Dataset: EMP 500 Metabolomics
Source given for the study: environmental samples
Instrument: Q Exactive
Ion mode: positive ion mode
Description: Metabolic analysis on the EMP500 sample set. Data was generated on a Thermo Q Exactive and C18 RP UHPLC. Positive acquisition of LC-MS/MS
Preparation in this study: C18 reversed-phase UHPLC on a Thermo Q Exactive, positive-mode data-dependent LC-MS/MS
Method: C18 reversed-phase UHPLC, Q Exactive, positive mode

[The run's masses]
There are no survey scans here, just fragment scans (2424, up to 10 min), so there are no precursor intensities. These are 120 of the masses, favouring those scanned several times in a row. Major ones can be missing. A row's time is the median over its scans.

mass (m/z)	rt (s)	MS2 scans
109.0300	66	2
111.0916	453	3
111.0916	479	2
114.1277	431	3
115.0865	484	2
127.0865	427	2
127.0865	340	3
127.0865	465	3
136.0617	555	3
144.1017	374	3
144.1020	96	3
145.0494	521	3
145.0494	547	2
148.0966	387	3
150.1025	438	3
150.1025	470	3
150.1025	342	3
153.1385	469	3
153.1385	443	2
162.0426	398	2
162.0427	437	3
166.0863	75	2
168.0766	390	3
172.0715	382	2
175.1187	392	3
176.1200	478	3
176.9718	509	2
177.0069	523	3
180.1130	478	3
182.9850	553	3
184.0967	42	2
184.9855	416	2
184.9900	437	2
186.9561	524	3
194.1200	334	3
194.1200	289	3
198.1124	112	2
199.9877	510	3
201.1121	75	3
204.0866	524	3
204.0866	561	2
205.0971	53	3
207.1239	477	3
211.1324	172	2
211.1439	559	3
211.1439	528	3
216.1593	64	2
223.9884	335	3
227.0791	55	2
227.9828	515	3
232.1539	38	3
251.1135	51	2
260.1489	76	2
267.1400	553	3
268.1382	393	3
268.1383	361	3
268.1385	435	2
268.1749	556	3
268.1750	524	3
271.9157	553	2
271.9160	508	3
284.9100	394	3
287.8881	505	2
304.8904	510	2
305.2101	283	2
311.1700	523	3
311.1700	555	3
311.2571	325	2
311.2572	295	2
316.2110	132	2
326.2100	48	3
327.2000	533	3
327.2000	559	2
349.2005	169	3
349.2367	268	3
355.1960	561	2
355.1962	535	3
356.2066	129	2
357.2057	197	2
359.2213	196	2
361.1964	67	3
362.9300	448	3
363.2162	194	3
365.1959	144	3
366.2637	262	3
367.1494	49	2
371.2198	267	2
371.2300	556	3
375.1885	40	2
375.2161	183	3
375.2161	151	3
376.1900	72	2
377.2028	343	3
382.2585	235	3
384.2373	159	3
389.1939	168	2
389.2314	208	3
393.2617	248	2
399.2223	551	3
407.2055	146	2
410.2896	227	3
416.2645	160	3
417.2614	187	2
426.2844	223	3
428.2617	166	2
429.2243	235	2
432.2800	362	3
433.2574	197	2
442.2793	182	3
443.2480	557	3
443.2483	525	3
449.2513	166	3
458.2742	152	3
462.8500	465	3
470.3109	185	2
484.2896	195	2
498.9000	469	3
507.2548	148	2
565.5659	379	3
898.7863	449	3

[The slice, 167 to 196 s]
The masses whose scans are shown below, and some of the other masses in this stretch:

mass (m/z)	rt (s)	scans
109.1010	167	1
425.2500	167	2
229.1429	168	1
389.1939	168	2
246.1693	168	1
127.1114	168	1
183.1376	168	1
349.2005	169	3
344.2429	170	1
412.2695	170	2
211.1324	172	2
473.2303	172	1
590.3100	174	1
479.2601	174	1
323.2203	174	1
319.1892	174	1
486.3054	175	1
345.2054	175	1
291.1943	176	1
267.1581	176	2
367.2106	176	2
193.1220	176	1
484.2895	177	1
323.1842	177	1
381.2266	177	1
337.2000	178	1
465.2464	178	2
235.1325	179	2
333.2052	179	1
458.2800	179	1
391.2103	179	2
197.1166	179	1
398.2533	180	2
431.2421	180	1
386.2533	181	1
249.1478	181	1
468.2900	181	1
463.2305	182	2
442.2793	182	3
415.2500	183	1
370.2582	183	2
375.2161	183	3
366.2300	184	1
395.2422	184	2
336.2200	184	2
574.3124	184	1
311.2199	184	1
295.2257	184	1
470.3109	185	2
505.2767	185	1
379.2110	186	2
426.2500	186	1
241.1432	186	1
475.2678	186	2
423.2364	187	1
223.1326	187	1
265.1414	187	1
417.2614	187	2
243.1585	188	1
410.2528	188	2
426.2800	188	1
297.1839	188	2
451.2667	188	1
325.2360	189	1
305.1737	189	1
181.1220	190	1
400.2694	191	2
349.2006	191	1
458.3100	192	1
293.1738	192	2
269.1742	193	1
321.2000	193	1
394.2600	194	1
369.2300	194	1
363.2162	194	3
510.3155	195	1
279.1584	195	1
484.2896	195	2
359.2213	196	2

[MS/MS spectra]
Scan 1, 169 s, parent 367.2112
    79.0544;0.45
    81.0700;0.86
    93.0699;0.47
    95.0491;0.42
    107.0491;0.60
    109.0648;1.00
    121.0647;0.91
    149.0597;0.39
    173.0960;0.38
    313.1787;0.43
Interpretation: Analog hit: 4-acetyloxy-8-(3-oxo-2-pent-2-enylcyclopenten-1-yl)octanoic acid | CCC=CCC1=C(CCCCC(CCC(=O)O)OC(C)=O)CCC1=O | [M+H]+ | delta +15.9949 | +O. Formula C20H30O6, [M+H]+. The scaffold is a hypothesis.
Peaks: m/z 173.0960 C12H13O+; m/z 149.0597 C9H9O2+; m/z 121.0647 C8H9O+; m/z 109.0648 C7H9O+; m/z 107.0491 C7H7O+; m/z 95.0491 C6H7O+; m/z 93.0699 C7H9+; m/z 81.0700 C6H9+; m/z 79.0544 C6H7+

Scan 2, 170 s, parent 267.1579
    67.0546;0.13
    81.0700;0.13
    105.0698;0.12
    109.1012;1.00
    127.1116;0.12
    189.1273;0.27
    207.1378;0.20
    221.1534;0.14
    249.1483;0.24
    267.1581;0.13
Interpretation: Ion formula C15H23O4+; adduct and structure open. Estimated probability 1.00.
Peaks: m/z 267.1581 precursor; m/z 249.1483 C15H21O3+ (loss of H2O); m/z 221.1534 C14H21O2+ (loss of CH2O2); m/z 207.1378 C13H19O2+ (loss of C2H4O2); m/z 189.1273 C13H17O+ (loss of C2H6O3); m/z 127.1116 C8H15O+; m/z 109.1012 C8H13+; m/z 105.0698 C8H9+; m/z 81.0700 C6H9+; m/z 67.0546 C5H7+

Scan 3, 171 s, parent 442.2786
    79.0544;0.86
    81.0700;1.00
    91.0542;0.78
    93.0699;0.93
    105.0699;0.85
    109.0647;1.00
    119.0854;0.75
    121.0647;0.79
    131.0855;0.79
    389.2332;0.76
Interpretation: Ion C23H40NO7+, likely [M+NH4]+ of C23H36O7; structure open. Estimated probability 0.89.
Peaks: m/z 389.2332 C23H33O5+ (loss of 2 H2O + NH3); m/z 131.0855 C10H11+; m/z 121.0647 C8H9O+; m/z 119.0854 C9H11+; m/z 109.0647 C7H9O+; m/z 105.0699 C8H9+; m/z 93.0699 C7H9+; m/z 91.0542 C7H7+; m/z 81.0700 C6H9+; m/z 79.0544 C6H7+

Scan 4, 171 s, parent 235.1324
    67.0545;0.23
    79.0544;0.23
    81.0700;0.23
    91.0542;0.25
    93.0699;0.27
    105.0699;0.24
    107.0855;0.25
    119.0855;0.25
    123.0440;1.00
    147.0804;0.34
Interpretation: Ion formula C14H19O3+; adduct and structure open. Estimated probability 1.00.
Peaks: m/z 147.0804 C10H11O+ (loss of C4H8O2); m/z 123.0440 C7H7O2+; m/z 119.0855 C9H11+; m/z 107.0855 C8H11+; m/z 105.0699 C8H9+; m/z 93.0699 C7H9+; m/z 91.0542 C7H7+; m/z 81.0700 C6H9+; m/z 79.0544 C6H7+; m/z 67.0545 C5H7+

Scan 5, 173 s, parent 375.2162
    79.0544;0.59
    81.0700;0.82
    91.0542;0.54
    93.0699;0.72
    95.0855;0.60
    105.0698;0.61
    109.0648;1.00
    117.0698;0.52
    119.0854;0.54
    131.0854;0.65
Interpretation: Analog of Bufarenogin (CC12CCC(O)CC1CCC1C2C(=O)C(O)C2(C)C(c3ccc(=O)oc3)CCC12O); mass difference -42.0106, -C2H2O. Formula C22H30O5, [M+H]+. The link is tentative.
Peaks: m/z 131.0854 C10H11+; m/z 119.0854 C9H11+; m/z 117.0698 C9H9+; m/z 109.0648 C7H9O+; m/z 105.0698 C8H9+; m/z 95.0855 C7H11+; m/z 93.0699 C7H9+; m/z 91.0542 C7H7+; m/z 81.0700 C6H9+; m/z 79.0544 C6H7+

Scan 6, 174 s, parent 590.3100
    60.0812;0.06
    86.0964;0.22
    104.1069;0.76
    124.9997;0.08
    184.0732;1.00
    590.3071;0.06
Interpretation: Tentative composition C28H49NO10P+. Estimated probability 0.75.
Peaks: m/z 590.3071 precursor; m/z 184.0732 C5H15NO4P+; m/z 124.9997 C2H6O4P+; m/z 104.1069 C5H14NO+; m/z 86.0964 C5H12N+; m/z 60.0812 C3H10N+

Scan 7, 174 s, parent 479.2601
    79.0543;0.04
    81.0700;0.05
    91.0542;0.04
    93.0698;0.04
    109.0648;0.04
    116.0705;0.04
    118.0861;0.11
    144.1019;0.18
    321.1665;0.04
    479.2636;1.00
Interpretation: Small ions: 144.1019 C7H14NO2+, 118.0861 C5H12NO2+, 116.0705 C5H10NO2+, 109.0648 C7H9O+, 93.0698 C7H9+, 91.0542 C7H7+, 81.0700 C6H9+, 79.0543 C6H7+. Often a marker: 91.0542 (benzyl or tropylium); isomers are possible. Candidate ion formulas, none certain: C21H39N2O10+ 0.21. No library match.

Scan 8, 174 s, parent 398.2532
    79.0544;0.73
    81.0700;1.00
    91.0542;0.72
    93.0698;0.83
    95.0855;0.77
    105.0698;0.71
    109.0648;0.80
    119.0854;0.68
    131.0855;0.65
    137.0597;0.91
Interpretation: Ion C21H36NO6+, likely [M+NH4]+ of C21H32O6; structure open. Estimated probability 0.99.
Peaks: m/z 137.0597 C8H9O2+; m/z 131.0855 C10H11+; m/z 119.0854 C9H11+; m/z 109.0648 C7H9O+; m/z 105.0698 C8H9+; m/z 95.0855 C7H11+; m/z 93.0698 C7H9+; m/z 91.0542 C7H7+; m/z 81.0700 C6H9+; m/z 79.0544 C6H7+

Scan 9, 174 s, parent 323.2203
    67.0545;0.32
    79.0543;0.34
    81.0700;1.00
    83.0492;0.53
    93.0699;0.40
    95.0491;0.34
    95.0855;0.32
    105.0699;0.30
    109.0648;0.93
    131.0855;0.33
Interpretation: Ion C19H31O4+, likely [M+H]+ of C19H30O4; structure open. Estimated probability 0.82.
Peaks: m/z 131.0855 C10H11+; m/z 109.0648 C7H9O+; m/z 105.0699 C8H9+; m/z 95.0855 C7H11+; m/z 95.0491 C6H7O+; m/z 93.0699 C7H9+; m/z 83.0492 C5H7O+; m/z 81.0700 C6H9+; m/z 79.0543 C6H7+; m/z 67.0545 C5H7+

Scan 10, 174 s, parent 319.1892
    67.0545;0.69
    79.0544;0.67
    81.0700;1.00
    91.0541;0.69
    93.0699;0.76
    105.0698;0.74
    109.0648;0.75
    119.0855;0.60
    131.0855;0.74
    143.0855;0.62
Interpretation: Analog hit: 9-hydroxy-1,4a-dimethyl-7-propan-2-yl-2,3,4,9,10,10a-hexahydrophenanthrene-1-carboxylic acid | CC(C)c1ccc2c(c1)C(O)CC1C(C)(C(=O)O)CCCC21C | [M+H]+ | delta +1.9793 | +O -CH2. Formula C19H26O4, [M+H]+. Treat the relationship as a lead only.
Peaks: m/z 143.0855 C11H11+; m/z 131.0855 C10H11+; m/z 119.0855 C9H11+; m/z 109.0648 C7H9O+; m/z 105.0698 C8H9+; m/z 93.0699 C7H9+; m/z 91.0541 C7H7+; m/z 81.0700 C6H9+; m/z 79.0544 C6H7+; m/z 67.0545 C5H7+

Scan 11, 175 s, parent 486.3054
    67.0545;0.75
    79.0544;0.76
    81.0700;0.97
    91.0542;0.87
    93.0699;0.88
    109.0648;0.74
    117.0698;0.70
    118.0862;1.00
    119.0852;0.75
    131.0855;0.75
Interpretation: Tentative composition C25H44NO8+. Estimated probability 0.79.
Peaks: m/z 131.0855 C10H11+; m/z 119.0852 C9H11+; m/z 117.0698 C9H9+; m/z 109.0648 C7H9O+; m/z 93.0699 C7H9+; m/z 91.0542 C7H7+; m/z 81.0700 C6H9+; m/z 79.0544 C6H7+; m/z 67.0545 C5H7+

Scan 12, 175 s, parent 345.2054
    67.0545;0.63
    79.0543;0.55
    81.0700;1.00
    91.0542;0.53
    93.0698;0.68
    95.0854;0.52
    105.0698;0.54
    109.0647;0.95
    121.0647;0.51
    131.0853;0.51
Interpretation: Ion formula C21H29O4+; adduct and structure open. Estimated probability 1.00.
Peaks: m/z 131.0853 C10H11+; m/z 121.0647 C8H9O+; m/z 109.0647 C7H9O+; m/z 105.0698 C8H9+; m/z 95.0854 C7H11+; m/z 93.0698 C7H9+; m/z 91.0542 C7H7+; m/z 81.0700 C6H9+; m/z 79.0543 C6H7+; m/z 67.0545 C5H7+

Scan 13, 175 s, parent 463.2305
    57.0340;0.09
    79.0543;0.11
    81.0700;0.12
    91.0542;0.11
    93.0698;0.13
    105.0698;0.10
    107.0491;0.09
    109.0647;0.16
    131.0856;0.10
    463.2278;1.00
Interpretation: Tentative composition C23H36NaO8+. This ion alone may not settle the call. Estimated probability 0.85.
Peaks: m/z 463.2278 precursor; m/z 131.0856 C10H11+; m/z 109.0647 C7H9O+; m/z 107.0491 C7H7O+; m/z 105.0698 C8H9+; m/z 93.0698 C7H9+; m/z 91.0542 C7H7+; m/z 81.0700 C6H9+; m/z 79.0543 C6H7+; m/z 57.0340 C3H5O+

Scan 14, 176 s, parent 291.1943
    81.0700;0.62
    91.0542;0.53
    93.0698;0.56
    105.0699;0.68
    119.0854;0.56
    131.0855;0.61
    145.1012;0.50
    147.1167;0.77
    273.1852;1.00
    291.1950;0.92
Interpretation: Ion formula C18H27O3+; adduct and structure open. Estimated probability 1.00.
Peaks: m/z 291.1950 precursor; m/z 273.1852 C18H25O2+ (loss of H2O); m/z 147.1167 C11H15+; m/z 145.1012 C11H13+; m/z 131.0855 C10H11+; m/z 119.0854 C9H11+; m/z 105.0699 C8H9+; m/z 93.0698 C7H9+; m/z 91.0542 C7H7+; m/z 81.0700 C6H9+

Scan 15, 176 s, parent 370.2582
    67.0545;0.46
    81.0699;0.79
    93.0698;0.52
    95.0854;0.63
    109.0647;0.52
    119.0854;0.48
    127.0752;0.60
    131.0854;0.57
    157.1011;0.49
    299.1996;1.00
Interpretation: Ion C20H36NO5+, likely [M+NH4]+ of C20H32O5; structure open. Estimated probability 0.98.
Peaks: m/z 299.1996 C20H27O2+; m/z 157.1011 C12H13+; m/z 131.0854 C10H11+; m/z 127.0752 C7H11O2+; m/z 119.0854 C9H11+; m/z 109.0647 C7H9O+; m/z 95.0854 C7H11+; m/z 93.0698 C7H9+; m/z 81.0699 C6H9+; m/z 67.0545 C5H7+

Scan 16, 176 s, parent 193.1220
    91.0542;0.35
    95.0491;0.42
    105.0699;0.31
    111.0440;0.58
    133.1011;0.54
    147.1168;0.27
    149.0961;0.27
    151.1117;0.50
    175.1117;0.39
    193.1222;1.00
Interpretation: Ion formula C12H17O2+; adduct and structure open. Estimated probability 1.00.
Peaks: m/z 193.1222 precursor; m/z 175.1117 C12H15O+ (loss of H2O); m/z 151.1117 C10H15O+ (loss of C2H2O); m/z 149.0961 C10H13O+ (loss of C2H4O); m/z 147.1168 C11H15+ (loss of CH2O2); m/z 133.1011 C10H13+ (loss of C2H4O2); m/z 111.0440 C6H7O2+ (loss of C6H10); m/z 105.0699 C8H9+ (loss of C4H8O2); m/z 95.0491 C6H7O+ (loss of C6H10O); m/z 91.0542 C7H7+

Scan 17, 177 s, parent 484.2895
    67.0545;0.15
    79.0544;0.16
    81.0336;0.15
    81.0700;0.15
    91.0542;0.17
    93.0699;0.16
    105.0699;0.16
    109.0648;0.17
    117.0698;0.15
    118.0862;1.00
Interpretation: Tentative composition C25H42NO8+. Estimated probability 0.77.
Peaks: m/z 118.0862 C5H12NO2+; m/z 117.0698 C9H9+; m/z 109.0648 C7H9O+; m/z 105.0699 C8H9+; m/z 93.0699 C7H9+; m/z 91.0542 C7H7+; m/z 81.0700 C6H9+; m/z 81.0336 C5H5O+; m/z 79.0544 C6H7+; m/z 67.0545 C5H7+

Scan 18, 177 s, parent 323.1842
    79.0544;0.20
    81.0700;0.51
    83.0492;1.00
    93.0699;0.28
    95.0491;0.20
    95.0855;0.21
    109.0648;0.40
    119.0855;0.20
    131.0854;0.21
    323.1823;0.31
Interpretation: Ion C18H27O5+, likely [M+H]+ of C18H26O5; structure open. Estimated probability 0.82.
Peaks: m/z 323.1823 precursor; m/z 131.0854 C10H11+; m/z 119.0855 C9H11+; m/z 109.0648 C7H9O+; m/z 95.0855 C7H11+; m/z 95.0491 C6H7O+; m/z 93.0699 C7H9+; m/z 83.0492 C5H7O+; m/z 81.0700 C6H9+; m/z 79.0544 C6H7+

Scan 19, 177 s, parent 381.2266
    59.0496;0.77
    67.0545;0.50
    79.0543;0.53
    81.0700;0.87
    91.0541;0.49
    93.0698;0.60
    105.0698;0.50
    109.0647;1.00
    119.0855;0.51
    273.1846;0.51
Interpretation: Elutes with scan 8, and together they fit one molecule, C21H32O6, as [M+NH4]+ there and [M+H]+ here. That would make the ion C21H33O6+.
Peaks: m/z 273.1846 C18H25O2+; m/z 119.0855 C9H11+; m/z 109.0647 C7H9O+; m/z 105.0698 C8H9+; m/z 93.0698 C7H9+; m/z 91.0541 C7H7+; m/z 81.0700 C6H9+; m/z 79.0543 C6H7+; m/z 67.0545 C5H7+; m/z 59.0496 C3H7O+

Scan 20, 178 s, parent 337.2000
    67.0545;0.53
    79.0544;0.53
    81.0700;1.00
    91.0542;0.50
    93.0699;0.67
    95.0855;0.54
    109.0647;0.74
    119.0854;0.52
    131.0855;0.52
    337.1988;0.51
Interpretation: Ion formula C19H29O5+; adduct and structure open. Estimated probability 0.99.
Peaks: m/z 337.1988 precursor; m/z 131.0855 C10H11+; m/z 119.0854 C9H11+; m/z 109.0647 C7H9O+; m/z 95.0855 C7H11+; m/z 93.0699 C7H9+; m/z 91.0542 C7H7+; m/z 81.0700 C6H9+; m/z 79.0544 C6H7+; m/z 67.0545 C5H7+

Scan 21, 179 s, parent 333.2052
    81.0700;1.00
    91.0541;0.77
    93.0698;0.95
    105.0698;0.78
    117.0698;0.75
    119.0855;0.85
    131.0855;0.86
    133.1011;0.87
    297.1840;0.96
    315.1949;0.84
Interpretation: Ion formula C20H29O4+; adduct and structure open. Estimated probability 1.00.
Peaks: m/z 315.1949 C20H27O3+ (loss of H2O); m/z 297.1840 C20H25O2+ (loss of 2 H2O); m/z 133.1011 C10H13+; m/z 131.0855 C10H11+; m/z 119.0855 C9H11+; m/z 117.0698 C9H9+; m/z 105.0698 C8H9+; m/z 93.0698 C7H9+; m/z 91.0541 C7H7+; m/z 81.0700 C6H9+

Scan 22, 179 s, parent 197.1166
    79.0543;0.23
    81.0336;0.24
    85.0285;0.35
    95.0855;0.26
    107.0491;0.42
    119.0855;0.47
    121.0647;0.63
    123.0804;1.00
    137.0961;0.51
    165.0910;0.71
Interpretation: Ion formula C11H17O3+; adduct and structure open. Estimated probability 1.00.
Peaks: m/z 165.0910 C10H13O2+ (loss of CH4O); m/z 137.0961 C9H13O+ (loss of C2H4O2); m/z 123.0804 C8H11O+ (loss of C3H6O2); m/z 121.0647 C8H9O+ (loss of C3H8O2); m/z 119.0855 C9H11+ (loss of C2H6O3); m/z 107.0491 C7H7O+ (loss of C4H10O2); m/z 95.0855 C7H11+; m/z 85.0285 C4H5O2+; m/z 81.0336 C5H5O+; m/z 79.0543 C6H7+

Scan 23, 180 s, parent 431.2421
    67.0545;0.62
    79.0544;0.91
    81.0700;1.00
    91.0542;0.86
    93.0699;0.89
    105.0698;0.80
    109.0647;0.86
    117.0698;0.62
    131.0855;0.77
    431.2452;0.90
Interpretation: Small ions: 131.0855 C10H11+, 117.0698 C9H9+, 109.0647 C7H9O+, 105.0698 C8H9+, 93.0699 C7H9+, 91.0542 C7H7+, 81.0700 C6H9+, 79.0544 C6H7+, 67.0545 C5H7+. Often a marker: 91.0542 (benzyl or tropylium); isomers are possible. No formula scored well. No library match.

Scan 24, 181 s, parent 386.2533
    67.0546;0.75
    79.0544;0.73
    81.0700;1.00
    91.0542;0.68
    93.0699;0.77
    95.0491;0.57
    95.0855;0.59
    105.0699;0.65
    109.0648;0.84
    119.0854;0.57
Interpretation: Ion formula C20H36NO6+; adduct and structure open. Estimated probability 1.00.
Peaks: m/z 119.0854 C9H11+; m/z 109.0648 C7H9O+; m/z 105.0699 C8H9+; m/z 95.0855 C7H11+; m/z 95.0491 C6H7O+; m/z 93.0699 C7H9+; m/z 91.0542 C7H7+; m/z 81.0700 C6H9+; m/z 79.0544 C6H7+; m/z 67.0546 C5H7+

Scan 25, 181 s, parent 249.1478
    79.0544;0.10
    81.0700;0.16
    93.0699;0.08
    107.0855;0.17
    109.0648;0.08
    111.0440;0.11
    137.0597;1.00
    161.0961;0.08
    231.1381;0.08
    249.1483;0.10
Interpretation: Ion formula C15H21O3+; adduct and structure open. Estimated probability 1.00.
Peaks: m/z 249.1483 precursor; m/z 231.1381 C15H19O2+ (loss of H2O); m/z 161.0961 C11H13O+ (loss of C4H8O2); m/z 137.0597 C8H9O2+; m/z 111.0440 C6H7O2+; m/z 109.0648 C7H9O+; m/z 107.0855 C8H11+; m/z 93.0699 C7H9+; m/z 81.0700 C6H9+; m/z 79.0544 C6H7+

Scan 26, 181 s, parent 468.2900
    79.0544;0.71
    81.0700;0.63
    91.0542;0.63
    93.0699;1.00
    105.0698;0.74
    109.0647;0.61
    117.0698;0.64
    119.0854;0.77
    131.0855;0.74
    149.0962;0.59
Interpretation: Small ions: 149.0962 C10H13O+, 131.0855 C10H11+, 119.0854 C9H11+, 117.0698 C9H9+, 109.0647 C7H9O+, 105.0698 C8H9+, 93.0699 C7H9+, 91.0542 C7H7+, 81.0700 C6H9+, 79.0544 C6H7+. Often a marker: 91.0542 (benzyl or tropylium); isomers are possible. Candidate ion formulas, none certain: C32H38NO2+ 0.43; C22H47NO5PS+ 0.18. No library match.

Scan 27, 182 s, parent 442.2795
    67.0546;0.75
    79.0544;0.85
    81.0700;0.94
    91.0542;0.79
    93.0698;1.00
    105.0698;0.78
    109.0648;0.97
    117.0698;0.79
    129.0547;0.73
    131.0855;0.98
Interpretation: Ion formula C23H40NO7+; adduct and structure open. Estimated probability 0.94.
Peaks: m/z 131.0855 C10H11+; m/z 129.0547 C6H9O3+; m/z 117.0698 C9H9+; m/z 109.0648 C7H9O+; m/z 105.0698 C8H9+; m/z 93.0698 C7H9+; m/z 91.0542 C7H7+; m/z 81.0700 C6H9+; m/z 79.0544 C6H7+; m/z 67.0546 C5H7+

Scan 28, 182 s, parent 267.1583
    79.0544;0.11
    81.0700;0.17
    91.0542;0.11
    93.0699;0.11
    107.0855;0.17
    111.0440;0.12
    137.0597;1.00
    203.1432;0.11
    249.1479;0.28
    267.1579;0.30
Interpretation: Ion formula C15H23O4+; adduct and structure open. Estimated probability 1.00.
Peaks: m/z 267.1579 precursor; m/z 249.1479 C15H21O3+ (loss of H2O); m/z 203.1432 C14H19O+ (loss of CH2O2 + H2O); m/z 137.0597 C8H9O2+; m/z 111.0440 C6H7O2+; m/z 107.0855 C8H11+; m/z 93.0699 C7H9+; m/z 91.0542 C7H7+; m/z 81.0700 C6H9+; m/z 79.0544 C6H7+

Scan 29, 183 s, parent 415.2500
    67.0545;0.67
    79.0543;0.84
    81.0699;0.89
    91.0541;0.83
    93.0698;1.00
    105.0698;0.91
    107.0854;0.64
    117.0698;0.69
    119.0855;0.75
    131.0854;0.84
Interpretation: Ion formula C25H35O5+; adduct and structure open. Estimated probability 0.98.
Peaks: m/z 131.0854 C10H11+; m/z 119.0855 C9H11+; m/z 117.0698 C9H9+; m/z 107.0854 C8H11+; m/z 105.0698 C8H9+; m/z 93.0698 C7H9+; m/z 91.0541 C7H7+; m/z 81.0699 C6H9+; m/z 79.0543 C6H7+; m/z 67.0545 C5H7+

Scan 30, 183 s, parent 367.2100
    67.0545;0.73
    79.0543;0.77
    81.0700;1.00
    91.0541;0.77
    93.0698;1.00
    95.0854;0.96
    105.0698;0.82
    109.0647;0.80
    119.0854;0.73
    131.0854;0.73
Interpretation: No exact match. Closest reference: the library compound, CC1C2=CC(=O)OC2(O)CC2C1C(O)CC1C(C)(CO)CCCC21C ([M+H]+ 351.2166), shifted by +15.9949 (+O). Likely C20H30O6, observed as [M+H]+. The formula is firmer than the structure.
Peaks: m/z 131.0854 C10H11+; m/z 119.0854 C9H11+; m/z 109.0647 C7H9O+; m/z 105.0698 C8H9+; m/z 95.0854 C7H11+; m/z 93.0698 C7H9+; m/z 91.0541 C7H7+; m/z 81.0700 C6H9+; m/z 79.0543 C6H7+; m/z 67.0545 C5H7+

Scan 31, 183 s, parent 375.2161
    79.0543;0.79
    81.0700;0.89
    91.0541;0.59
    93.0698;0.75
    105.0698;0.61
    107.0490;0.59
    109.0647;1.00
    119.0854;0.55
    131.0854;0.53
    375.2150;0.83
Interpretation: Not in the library, but it fragments like 2(3H)-Furanone, 5-[4-[1-(acetyloxy)-4-oxo-5-[(2Z)-2-penten-1-yl]-2-cyclopenten-1-yl]butyl]dihydro- (CCC=CCC1C(=O)C=CC1(CCCCC1CCC(=O)O1)OC(C)=O) offset by +26.0157 = +C2H2. Likely C22H30O5, observed as [M+H]+. Treat the relationship as a lead only.
Peaks: m/z 375.2150 precursor; m/z 131.0854 C10H11+; m/z 119.0854 C9H11+; m/z 109.0647 C7H9O+; m/z 107.0490 C7H7O+; m/z 105.0698 C8H9+; m/z 93.0698 C7H9+; m/z 91.0541 C7H7+; m/z 81.0700 C6H9+; m/z 79.0543 C6H7+

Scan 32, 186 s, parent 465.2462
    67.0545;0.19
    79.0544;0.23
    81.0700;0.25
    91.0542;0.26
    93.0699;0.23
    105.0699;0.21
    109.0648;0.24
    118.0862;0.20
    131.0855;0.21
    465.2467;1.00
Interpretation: Tentative composition C25H37O8+. Estimated probability 0.53.
Peaks: m/z 465.2467 precursor; m/z 131.0855 C10H11+; m/z 109.0648 C7H9O+; m/z 105.0699 C8H9+; m/z 93.0699 C7H9+; m/z 91.0542 C7H7+; m/z 81.0700 C6H9+; m/z 79.0544 C6H7+; m/z 67.0545 C5H7+

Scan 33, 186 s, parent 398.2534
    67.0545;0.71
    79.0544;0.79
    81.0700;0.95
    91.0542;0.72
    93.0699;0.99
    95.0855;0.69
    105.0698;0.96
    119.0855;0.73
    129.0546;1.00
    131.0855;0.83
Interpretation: Level 3: related to the [M+NH4]+ ion of 7-hydroxy-1,4a-dimethyl-9-oxo-7-propan-2-yl-2,3,4,4b,5,6,10,10a-octahydrophenanthrene-1-carboxylic acid, CC(C)C1(O)C=C2C(=O)CC3C(C)(C(=O)O)CCCC3(C)C2CC1, with +CH2O2 (+46.0055 Da). Likely C21H32O6, observed as [M+NH4]+. The link is tentative.
Peaks: m/z 131.0855 C10H11+; m/z 119.0855 C9H11+; m/z 105.0698 C8H9+; m/z 95.0855 C7H11+; m/z 93.0699 C7H9+; m/z 91.0542 C7H7+; m/z 81.0700 C6H9+; m/z 79.0544 C6H7+; m/z 67.0545 C5H7+

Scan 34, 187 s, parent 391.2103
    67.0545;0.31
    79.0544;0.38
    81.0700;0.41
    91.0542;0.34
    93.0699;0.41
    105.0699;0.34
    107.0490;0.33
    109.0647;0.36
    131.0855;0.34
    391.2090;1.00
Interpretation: Ion C20H32NaO6+, likely [M+Na]+ of C20H32O6; structure open. Estimated probability 0.73.
Peaks: m/z 391.2090 precursor; m/z 131.0855 C10H11+; m/z 109.0647 C7H9O+; m/z 107.0490 C7H7O+; m/z 105.0699 C8H9+; m/z 93.0699 C7H9+; m/z 91.0542 C7H7+; m/z 81.0700 C6H9+; m/z 79.0544 C6H7+; m/z 67.0545 C5H7+

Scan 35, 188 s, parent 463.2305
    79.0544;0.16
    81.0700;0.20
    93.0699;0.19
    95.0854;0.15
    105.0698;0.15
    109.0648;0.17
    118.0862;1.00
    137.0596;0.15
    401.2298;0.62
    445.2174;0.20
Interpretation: Small ions: 118.0862 C5H12NO2+, 109.0648 C7H9O+, 105.0698 C8H9+, 95.0854 C7H11+, 93.0699 C7H9+, 81.0700 C6H9+, 79.0544 C6H7+. No formula scored well. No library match.

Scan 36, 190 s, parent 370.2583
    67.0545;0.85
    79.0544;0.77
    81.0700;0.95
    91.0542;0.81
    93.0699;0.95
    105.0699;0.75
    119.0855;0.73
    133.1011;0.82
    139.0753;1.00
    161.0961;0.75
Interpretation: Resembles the [M+NH4]+ spectrum of 7-hydroxy-1,4a-dimethyl-9-oxo-7-propan-2-yl-2,3,4,4b,5,6,10,10a-octahydrophenanthrene-1-carboxylic acid (CC(C)C1(O)C=C2C(=O)CC3C(C)(C(=O)O)CCCC3(C)C2CC1, m/z 352.2482); the precursor differs by +H2O. That gives C20H36NO5+. The scaffold is a hypothesis.
Peaks: m/z 161.0961 C11H13O+; m/z 139.0753 C8H11O2+; m/z 133.1011 C10H13+; m/z 119.0855 C9H11+; m/z 105.0699 C8H9+; m/z 93.0699 C7H9+; m/z 91.0542 C7H7+; m/z 81.0700 C6H9+; m/z 79.0544 C6H7+; m/z 67.0545 C5H7+

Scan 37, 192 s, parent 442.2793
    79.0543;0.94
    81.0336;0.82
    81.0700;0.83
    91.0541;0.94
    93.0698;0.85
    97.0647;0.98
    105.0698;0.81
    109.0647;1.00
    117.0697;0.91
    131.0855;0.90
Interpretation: Ion C23H40NO7+, likely [M+NH4]+ of C23H36O7; structure open. Estimated probability 0.89.
Peaks: m/z 131.0855 C10H11+; m/z 117.0697 C9H9+; m/z 109.0647 C7H9O+; m/z 105.0698 C8H9+; m/z 97.0647 C6H9O+; m/z 93.0698 C7H9+; m/z 91.0541 C7H7+; m/z 81.0700 C6H9+; m/z 81.0336 C5H5O+; m/z 79.0543 C6H7+

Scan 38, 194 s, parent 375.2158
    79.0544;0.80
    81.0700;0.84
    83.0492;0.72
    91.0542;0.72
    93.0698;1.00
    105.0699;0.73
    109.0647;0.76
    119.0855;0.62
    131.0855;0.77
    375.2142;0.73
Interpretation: Ion formula C22H31O5+; adduct and structure open. Estimated probability 0.99.
Peaks: m/z 375.2142 precursor; m/z 131.0855 C10H11+; m/z 119.0855 C9H11+; m/z 109.0647 C7H9O+; m/z 105.0699 C8H9+; m/z 93.0698 C7H9+; m/z 91.0542 C7H7+; m/z 83.0492 C5H7O+; m/z 81.0700 C6H9+; m/z 79.0544 C6H7+

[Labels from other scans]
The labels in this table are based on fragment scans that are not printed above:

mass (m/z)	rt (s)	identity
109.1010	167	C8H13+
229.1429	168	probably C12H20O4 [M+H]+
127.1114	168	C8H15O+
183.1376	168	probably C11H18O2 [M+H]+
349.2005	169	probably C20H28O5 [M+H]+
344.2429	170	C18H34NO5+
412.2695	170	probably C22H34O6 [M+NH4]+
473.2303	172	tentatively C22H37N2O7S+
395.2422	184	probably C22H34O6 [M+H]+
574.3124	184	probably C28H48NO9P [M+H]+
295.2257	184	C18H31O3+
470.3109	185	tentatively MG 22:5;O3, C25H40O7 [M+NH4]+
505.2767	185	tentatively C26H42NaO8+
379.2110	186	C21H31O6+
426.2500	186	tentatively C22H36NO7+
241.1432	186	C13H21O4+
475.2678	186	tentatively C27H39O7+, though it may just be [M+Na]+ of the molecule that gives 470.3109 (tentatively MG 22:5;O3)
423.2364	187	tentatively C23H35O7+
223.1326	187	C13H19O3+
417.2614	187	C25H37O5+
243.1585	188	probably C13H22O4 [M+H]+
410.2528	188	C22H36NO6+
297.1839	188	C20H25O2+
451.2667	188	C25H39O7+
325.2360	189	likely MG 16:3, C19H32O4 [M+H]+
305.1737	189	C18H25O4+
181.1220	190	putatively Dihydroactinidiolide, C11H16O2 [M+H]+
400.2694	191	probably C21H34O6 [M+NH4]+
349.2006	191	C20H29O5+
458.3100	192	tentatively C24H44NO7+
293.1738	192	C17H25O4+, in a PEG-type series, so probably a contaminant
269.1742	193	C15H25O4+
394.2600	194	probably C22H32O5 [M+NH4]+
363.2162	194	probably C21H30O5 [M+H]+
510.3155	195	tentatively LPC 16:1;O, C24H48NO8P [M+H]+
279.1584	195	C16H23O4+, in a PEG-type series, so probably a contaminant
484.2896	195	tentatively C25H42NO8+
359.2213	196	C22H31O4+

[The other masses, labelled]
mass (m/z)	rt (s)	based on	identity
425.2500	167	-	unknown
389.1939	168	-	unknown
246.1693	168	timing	probably [M+NH4]+ of the molecule that gives 229.1429 (C12H20O4)
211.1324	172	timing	probably [M+H-H2O]+ of the molecule that gives 229.1429 (C12H20O4)
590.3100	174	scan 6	tentatively C28H49NO10P+
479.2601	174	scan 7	unknown
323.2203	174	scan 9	probably C19H30O4 [M+H]+
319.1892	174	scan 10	probably C19H26O4 [M+H]+
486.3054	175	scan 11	tentatively C25H44NO8+
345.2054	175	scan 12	C21H29O4+
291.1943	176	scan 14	C18H27O3+
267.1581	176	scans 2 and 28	C15H23O4+
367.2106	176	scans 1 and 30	probably C20H30O6 [M+H]+, in a PEG-type series, so probably a contaminant
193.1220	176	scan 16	C12H17O2+
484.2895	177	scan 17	tentatively C25H42NO8+
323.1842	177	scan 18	probably C18H26O5 [M+H]+, in a PEG-type series, so probably a contaminant
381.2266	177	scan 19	probably C21H32O6 [M+H]+, in a PEG-type series, so probably a contaminant
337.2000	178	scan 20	C19H29O5+, in a PEG-type series, so probably a contaminant
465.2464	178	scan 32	tentatively C25H37O8+
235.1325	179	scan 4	C14H19O3+, in a PEG-type series, so probably a contaminant
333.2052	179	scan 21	C20H29O4+
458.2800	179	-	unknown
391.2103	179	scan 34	probably C20H32O6 [M+Na]+
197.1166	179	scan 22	C11H17O3+
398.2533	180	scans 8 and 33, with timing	probably [M+NH4]+ of the molecule that gives 381.2266 (C21H32O6), in a PEG-type series, so probably a contaminant
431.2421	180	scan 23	unknown
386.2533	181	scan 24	C20H36NO6+
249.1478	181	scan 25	C15H21O3+, in a PEG-type series, so probably a contaminant
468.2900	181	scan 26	unknown
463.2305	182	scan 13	tentatively C23H36NaO8+
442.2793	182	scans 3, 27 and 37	probably C23H36O7 [M+NH4]+
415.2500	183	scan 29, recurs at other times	C25H35O5+ (perhaps background, or a peak's tail)
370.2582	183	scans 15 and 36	probably C20H32O5 [M+NH4]+
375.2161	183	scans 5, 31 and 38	probably C22H30O5 [M+H]+
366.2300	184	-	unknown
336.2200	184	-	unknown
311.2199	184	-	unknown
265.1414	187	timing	probably [M+Na]+ of the molecule that gives 243.1585 (C13H22O4)
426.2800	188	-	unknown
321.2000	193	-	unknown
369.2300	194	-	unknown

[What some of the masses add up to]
- At 168 s, 3 masses probably come from one molecule, C12H20O4: 229.1429 [M+H]+, 246.1693 [M+NH4]+ and 211.1324 [M+H-H2O]+.
- At 177 s, 2 masses probably come from one molecule, C21H32O6, in a PEG-type series, so probably a contaminant: 381.2266 [M+H]+ and 398.2533 [M+NH4]+.
- At 188 s, 2 masses probably come from one molecule, C13H22O4: 243.1585 [M+H]+ and 265.1414 [M+Na]+.